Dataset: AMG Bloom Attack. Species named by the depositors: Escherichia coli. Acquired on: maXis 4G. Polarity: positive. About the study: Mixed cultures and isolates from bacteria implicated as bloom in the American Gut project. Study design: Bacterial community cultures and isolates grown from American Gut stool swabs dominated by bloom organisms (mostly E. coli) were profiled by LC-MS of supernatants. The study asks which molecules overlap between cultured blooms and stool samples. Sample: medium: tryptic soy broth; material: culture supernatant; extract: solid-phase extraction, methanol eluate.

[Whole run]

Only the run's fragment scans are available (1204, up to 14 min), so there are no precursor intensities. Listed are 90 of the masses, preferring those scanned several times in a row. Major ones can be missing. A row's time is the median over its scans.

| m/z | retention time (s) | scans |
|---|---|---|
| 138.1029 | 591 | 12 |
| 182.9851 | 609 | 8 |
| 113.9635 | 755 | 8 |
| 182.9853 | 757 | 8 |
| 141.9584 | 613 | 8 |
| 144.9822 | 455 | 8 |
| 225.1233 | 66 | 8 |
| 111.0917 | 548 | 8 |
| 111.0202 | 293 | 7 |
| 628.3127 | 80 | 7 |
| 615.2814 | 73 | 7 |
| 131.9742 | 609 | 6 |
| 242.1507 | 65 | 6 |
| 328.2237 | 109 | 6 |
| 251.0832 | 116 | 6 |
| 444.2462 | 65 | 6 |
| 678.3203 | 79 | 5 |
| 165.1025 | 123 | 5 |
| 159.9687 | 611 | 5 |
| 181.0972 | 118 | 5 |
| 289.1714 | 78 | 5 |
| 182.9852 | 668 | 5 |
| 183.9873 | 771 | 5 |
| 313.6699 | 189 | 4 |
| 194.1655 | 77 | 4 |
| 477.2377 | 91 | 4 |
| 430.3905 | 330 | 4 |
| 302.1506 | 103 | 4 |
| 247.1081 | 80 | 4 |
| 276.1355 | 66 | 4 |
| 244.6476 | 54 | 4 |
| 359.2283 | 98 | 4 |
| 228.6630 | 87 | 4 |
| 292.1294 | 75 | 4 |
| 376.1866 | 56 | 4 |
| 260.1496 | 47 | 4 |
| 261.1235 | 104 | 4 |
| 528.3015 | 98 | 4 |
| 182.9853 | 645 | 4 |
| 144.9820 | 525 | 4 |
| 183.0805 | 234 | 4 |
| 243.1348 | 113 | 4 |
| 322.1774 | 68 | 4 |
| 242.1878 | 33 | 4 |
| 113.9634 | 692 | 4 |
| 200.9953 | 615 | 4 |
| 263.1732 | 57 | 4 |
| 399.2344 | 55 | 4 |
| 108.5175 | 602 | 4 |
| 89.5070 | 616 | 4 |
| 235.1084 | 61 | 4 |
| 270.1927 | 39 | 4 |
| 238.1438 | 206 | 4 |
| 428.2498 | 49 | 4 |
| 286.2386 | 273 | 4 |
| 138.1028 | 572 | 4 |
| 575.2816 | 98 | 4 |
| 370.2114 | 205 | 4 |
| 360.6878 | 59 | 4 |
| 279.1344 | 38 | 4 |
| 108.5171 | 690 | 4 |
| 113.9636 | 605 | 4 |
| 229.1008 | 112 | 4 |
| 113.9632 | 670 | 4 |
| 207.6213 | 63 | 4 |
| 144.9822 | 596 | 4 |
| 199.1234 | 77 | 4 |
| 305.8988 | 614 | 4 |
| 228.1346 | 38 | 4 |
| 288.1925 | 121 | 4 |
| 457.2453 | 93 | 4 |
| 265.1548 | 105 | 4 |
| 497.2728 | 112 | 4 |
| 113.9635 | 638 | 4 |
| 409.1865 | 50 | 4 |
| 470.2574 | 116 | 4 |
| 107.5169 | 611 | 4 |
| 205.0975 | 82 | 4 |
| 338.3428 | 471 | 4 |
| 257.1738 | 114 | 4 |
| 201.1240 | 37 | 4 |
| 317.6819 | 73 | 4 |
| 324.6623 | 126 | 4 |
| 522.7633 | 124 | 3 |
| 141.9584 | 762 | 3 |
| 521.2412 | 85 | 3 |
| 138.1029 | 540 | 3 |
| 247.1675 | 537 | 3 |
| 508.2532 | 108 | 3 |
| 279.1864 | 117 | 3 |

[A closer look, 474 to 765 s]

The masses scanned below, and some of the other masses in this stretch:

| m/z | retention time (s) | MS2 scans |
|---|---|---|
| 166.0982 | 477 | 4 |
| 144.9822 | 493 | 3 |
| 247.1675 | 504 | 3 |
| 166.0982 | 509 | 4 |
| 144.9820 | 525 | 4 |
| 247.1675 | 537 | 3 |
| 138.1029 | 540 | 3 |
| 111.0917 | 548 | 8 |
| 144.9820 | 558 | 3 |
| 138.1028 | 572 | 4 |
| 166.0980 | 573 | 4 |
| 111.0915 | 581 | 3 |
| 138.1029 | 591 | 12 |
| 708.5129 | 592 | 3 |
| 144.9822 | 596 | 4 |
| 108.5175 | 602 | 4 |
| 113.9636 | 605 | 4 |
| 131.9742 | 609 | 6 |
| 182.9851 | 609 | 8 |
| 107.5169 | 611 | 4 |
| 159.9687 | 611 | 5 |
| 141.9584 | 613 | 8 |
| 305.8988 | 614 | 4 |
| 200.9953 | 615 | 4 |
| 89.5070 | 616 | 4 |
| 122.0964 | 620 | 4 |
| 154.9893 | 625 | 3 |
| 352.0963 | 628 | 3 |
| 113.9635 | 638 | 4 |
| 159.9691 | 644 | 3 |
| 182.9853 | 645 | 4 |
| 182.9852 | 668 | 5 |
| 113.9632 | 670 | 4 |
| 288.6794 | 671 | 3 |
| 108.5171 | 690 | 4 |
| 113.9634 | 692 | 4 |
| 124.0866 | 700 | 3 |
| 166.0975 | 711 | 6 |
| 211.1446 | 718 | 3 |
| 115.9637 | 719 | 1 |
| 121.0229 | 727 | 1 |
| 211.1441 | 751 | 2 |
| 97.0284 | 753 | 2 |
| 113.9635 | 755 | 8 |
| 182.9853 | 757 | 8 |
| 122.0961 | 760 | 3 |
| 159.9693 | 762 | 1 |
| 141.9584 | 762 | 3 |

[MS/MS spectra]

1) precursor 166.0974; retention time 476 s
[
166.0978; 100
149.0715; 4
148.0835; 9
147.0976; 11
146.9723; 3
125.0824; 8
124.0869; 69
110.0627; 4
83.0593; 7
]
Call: Ion C8H12N3O+, likely [M+H]+ of C8H11N3O; structure open.
Ranked candidates for C8H11N3O [M+H]+:
  N-(2,5-dimethylpyrimidin-4-yl)acetamide, CC(=O)Nc1nc(C)ncc1C (in silico), p=0.09
  CC(=O)Nc1cnc(C)nc1C (in silico), p=0.04
  CC(=O)Nc1nc(C)cnc1C (in silico), p=0.04
  other, p=0.83
Peak assignments:
  83.0593 C4H7N2+ (loss of C4H5NO)
  124.0869 C6H10N3+ (loss of C2H2O)
  149.0715 C8H9N2O+ (loss of NH3)
  166.0978 precursor

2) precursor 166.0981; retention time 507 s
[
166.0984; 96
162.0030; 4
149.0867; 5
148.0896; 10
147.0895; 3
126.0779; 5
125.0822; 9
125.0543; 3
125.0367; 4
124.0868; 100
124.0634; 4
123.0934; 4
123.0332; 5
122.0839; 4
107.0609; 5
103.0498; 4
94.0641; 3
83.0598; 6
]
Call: Ion C8H12N3O+, likely [M+H]+ of C8H11N3O; structure open.
Peak assignments:
  83.0598 C4H7N2+ (loss of C4H5NO)
  107.0609 C6H7N2+ (loss of C2H5NO)
  124.0868 C6H10N3+ (loss of C2H2O)
  166.0984 precursor

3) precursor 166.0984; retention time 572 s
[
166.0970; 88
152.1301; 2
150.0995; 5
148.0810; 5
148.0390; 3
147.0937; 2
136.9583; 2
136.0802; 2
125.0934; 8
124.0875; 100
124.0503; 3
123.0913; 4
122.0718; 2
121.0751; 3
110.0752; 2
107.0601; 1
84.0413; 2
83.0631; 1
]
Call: Ion C8H12N3O+, likely [M+H]+ of C8H11N3O; structure open. Likely class: Organonitrogen compounds.
Ranked candidates for C8H11N3O [M+H]+:
  N-(4,6-dimethylpyrimidin-2-yl)acetamide, CC(=O)Nc1nc(C)cc(C)n1, p=0.05
  N-(2,5-dimethylpyrimidin-4-yl)acetamide, CC(=O)Nc1nc(C)ncc1C (in silico), p=0.05
  other, p=0.90
Peak assignments:
  123.0913 C7H11N2+ (loss of HNCO)
  124.0875 C6H10N3+ (loss of C2H2O)
  166.0970 precursor

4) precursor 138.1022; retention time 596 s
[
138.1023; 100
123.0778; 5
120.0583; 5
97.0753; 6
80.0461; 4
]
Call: Ion formula C7H12N3+; adduct and structure open.
Peak assignments:
  97.0753 C5H9N2+ (loss of C2H3N)
  138.1023 precursor

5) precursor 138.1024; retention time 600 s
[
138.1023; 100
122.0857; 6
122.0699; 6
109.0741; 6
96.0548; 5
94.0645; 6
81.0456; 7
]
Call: Ion C7H12N3+, likely [M+H]+ of C7H11N3; structure open.
Ranked candidates for C7H11N3 [M+H]+:
  5-propan-2-ylpyrimidin-2-amine, CC(C)c1cnc(N)nc1, p=0.14
  (2-ethylpyrimidin-4-yl)methanamine, CCc1nccc(CN)n1, p=0.05
  5-(cyclopropylmethyl)-1H-imidazol-4-amine, Nc1nc[nH]c1CC1CC1, p=0.03
  other, p=0.78
Peak assignments:
  81.0456 C4H5N2+ (loss of C3H7N)
  94.0645 C6H8N+ (loss of CH4N2)
  96.0548 C4H6N3+ (loss of C3H6)
  109.0741 C6H9N2+ (loss of CH3N)
  122.0699 C6H8N3+ (loss of CH4)
  138.1023 precursor

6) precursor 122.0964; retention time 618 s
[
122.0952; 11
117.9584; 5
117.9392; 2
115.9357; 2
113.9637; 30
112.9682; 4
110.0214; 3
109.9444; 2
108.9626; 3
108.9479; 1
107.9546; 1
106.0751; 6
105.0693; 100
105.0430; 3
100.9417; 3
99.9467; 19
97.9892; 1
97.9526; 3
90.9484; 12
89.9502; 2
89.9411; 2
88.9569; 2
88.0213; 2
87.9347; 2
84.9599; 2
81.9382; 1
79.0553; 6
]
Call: Ion formula C8H12N+; adduct and structure open. Likely class: Benzene and substituted derivatives.
Peak assignments:
  79.0553 C6H7+ (loss of C2H5N)
  105.0693 C8H9+ (loss of NH3)
  122.0952 precursor

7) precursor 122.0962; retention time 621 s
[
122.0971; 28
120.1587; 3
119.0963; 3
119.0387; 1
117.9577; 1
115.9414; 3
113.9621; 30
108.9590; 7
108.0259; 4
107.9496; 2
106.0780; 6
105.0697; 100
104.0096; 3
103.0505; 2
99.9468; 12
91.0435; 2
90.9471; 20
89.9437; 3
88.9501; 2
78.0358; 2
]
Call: Ion formula C8H12N+; adduct and structure open. Likely class: Benzene and substituted derivatives.
Peak assignments:
  105.0697 C8H9+ (loss of NH3)
  122.0971 precursor

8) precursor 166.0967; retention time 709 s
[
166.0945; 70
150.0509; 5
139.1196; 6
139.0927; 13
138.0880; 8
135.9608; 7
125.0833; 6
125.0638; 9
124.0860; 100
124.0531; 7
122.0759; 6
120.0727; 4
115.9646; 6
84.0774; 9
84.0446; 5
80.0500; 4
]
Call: Mass differences fit C2H2O to 124.0860. Fragments with one fitting formula: 84.0446 C4H6NO+. No formula scored well. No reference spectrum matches.

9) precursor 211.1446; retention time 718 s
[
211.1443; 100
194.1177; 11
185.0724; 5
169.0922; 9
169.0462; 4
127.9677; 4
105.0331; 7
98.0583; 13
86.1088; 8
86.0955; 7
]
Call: Ion C11H19N2O2+, likely [M+H]+ of C11H18N2O2; structure open.
Peak assignments:
  86.0955 C5H12N+
  98.0583 C5H8NO+
  105.0331 C7H5O+
  194.1177 C11H16NO2+ (loss of NH3)
  211.1443 precursor

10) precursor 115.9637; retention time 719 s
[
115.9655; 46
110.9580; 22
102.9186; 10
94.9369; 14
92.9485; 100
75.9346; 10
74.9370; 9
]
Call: Reads as inorganic or metal-containing ion.

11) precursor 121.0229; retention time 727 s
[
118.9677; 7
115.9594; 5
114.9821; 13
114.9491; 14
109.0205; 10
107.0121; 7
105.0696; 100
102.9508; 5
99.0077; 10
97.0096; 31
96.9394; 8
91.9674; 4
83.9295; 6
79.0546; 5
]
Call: No formula scored well. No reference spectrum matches.

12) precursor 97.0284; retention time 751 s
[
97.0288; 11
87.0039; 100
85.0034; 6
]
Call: Tentative composition C5H5O2+. A better scan would help confirm this. Some main peaks are unassigned, so the spectrum may be mixed.

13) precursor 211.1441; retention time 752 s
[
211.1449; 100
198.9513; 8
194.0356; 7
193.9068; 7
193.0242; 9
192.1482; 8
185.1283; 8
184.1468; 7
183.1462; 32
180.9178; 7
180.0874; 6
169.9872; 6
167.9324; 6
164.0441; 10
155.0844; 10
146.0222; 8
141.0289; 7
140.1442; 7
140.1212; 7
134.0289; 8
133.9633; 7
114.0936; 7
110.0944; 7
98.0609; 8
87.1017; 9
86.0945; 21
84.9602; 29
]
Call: Tentative composition C11H19N2O2+.

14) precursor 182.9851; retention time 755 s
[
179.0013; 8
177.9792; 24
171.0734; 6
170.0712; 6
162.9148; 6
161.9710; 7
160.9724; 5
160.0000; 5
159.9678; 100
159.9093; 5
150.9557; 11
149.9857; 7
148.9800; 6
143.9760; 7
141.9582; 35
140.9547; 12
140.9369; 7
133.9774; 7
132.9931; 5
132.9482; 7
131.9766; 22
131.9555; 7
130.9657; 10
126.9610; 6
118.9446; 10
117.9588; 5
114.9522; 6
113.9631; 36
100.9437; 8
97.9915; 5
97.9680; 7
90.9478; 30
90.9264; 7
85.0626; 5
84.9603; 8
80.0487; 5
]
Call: Reads as inorganic or metal-containing ion.

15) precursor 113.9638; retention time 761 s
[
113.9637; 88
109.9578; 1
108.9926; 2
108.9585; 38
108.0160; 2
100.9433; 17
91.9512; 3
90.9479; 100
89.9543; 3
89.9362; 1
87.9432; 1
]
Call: Probably not a sample metabolite as such: iron adduct ion, FeC2H4NO+.

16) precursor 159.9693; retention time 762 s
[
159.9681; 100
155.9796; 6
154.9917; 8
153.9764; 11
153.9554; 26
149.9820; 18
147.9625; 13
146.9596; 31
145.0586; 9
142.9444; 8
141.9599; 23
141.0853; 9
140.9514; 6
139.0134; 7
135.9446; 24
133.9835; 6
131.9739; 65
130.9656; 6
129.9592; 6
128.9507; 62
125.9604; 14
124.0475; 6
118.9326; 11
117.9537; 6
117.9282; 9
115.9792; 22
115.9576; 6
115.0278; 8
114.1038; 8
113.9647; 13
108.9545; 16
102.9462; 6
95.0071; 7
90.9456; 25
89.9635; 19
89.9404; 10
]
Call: Reads as inorganic or metal-containing ion. A better scan would help confirm this.

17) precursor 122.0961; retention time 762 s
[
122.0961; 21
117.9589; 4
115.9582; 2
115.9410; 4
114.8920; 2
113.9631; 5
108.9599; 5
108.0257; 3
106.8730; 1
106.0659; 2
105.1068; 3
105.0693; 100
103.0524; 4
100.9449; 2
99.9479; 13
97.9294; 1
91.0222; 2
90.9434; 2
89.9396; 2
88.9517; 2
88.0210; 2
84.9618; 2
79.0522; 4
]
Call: Ion formula C8H12N+; adduct and structure open. Likely class: Benzene and substituted derivatives. A better scan would help confirm this.
Peak assignments:
  105.0693 C8H9+ (loss of NH3)
  122.0961 precursor

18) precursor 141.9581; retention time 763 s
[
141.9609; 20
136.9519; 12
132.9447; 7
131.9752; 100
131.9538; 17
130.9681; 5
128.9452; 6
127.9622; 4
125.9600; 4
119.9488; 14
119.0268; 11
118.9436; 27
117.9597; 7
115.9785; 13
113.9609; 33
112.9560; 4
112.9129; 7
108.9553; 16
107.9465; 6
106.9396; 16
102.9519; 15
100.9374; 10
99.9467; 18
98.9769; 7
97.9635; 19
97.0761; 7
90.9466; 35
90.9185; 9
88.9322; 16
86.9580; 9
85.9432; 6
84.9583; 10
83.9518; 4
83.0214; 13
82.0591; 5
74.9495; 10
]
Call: Reads as inorganic or metal-containing ion.

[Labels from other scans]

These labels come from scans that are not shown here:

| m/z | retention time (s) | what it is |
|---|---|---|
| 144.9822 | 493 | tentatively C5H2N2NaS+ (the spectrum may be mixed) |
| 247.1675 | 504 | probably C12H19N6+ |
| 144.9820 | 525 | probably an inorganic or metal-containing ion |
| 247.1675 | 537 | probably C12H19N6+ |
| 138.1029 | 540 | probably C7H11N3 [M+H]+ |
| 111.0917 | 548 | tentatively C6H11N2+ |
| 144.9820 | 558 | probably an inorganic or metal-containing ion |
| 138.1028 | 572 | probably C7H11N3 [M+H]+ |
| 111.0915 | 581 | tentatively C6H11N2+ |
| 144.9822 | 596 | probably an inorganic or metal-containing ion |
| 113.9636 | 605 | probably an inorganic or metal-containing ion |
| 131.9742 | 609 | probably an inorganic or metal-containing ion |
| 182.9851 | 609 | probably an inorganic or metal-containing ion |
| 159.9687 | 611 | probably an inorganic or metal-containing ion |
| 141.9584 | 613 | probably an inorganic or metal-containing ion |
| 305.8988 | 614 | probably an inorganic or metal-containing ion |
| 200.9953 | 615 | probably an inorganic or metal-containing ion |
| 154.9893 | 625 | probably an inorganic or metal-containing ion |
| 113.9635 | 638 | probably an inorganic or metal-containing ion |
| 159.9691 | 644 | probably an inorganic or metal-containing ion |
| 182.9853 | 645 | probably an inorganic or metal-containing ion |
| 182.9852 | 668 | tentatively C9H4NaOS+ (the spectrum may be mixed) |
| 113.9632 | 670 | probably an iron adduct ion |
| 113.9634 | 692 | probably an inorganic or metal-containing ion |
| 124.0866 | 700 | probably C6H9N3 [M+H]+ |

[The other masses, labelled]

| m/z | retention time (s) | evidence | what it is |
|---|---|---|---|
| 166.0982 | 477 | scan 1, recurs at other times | probably C8H11N3O [M+H]+ (perhaps background, or a peak's tail) |
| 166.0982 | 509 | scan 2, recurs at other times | probably C8H11N3O [M+H]+ (perhaps background, or a peak's tail) |
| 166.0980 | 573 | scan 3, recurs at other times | probably C8H11N3O [M+H]+ (perhaps background, or a peak's tail) |
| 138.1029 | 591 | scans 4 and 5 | probably C7H11N3 [M+H]+ |
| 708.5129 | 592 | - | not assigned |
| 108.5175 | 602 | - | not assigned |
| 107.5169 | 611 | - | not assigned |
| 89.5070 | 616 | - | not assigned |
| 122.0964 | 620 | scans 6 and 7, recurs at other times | C8H12N+ (perhaps background, or a peak's tail) |
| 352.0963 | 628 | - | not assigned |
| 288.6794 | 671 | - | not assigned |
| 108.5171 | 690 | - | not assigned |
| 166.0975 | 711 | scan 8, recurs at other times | not assigned (perhaps background, or a peak's tail) |
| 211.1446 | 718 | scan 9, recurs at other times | probably C11H18N2O2 [M+H]+ (perhaps background, or a peak's tail) |
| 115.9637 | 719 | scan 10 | probably an inorganic or metal-containing ion |
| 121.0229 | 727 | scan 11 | not assigned |
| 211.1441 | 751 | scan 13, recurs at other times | tentatively C11H19N2O2+ (perhaps background, or a peak's tail) |
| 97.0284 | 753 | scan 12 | tentatively C5H5O2+ (the spectrum may be mixed) |
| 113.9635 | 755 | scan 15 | probably an iron adduct ion |
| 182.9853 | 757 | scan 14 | probably an inorganic or metal-containing ion |
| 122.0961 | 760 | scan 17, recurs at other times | probably C8H12N+ (perhaps background, or a peak's tail) |
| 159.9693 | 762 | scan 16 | probably an inorganic or metal-containing ion |
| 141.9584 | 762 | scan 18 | probably an inorganic or metal-containing ion |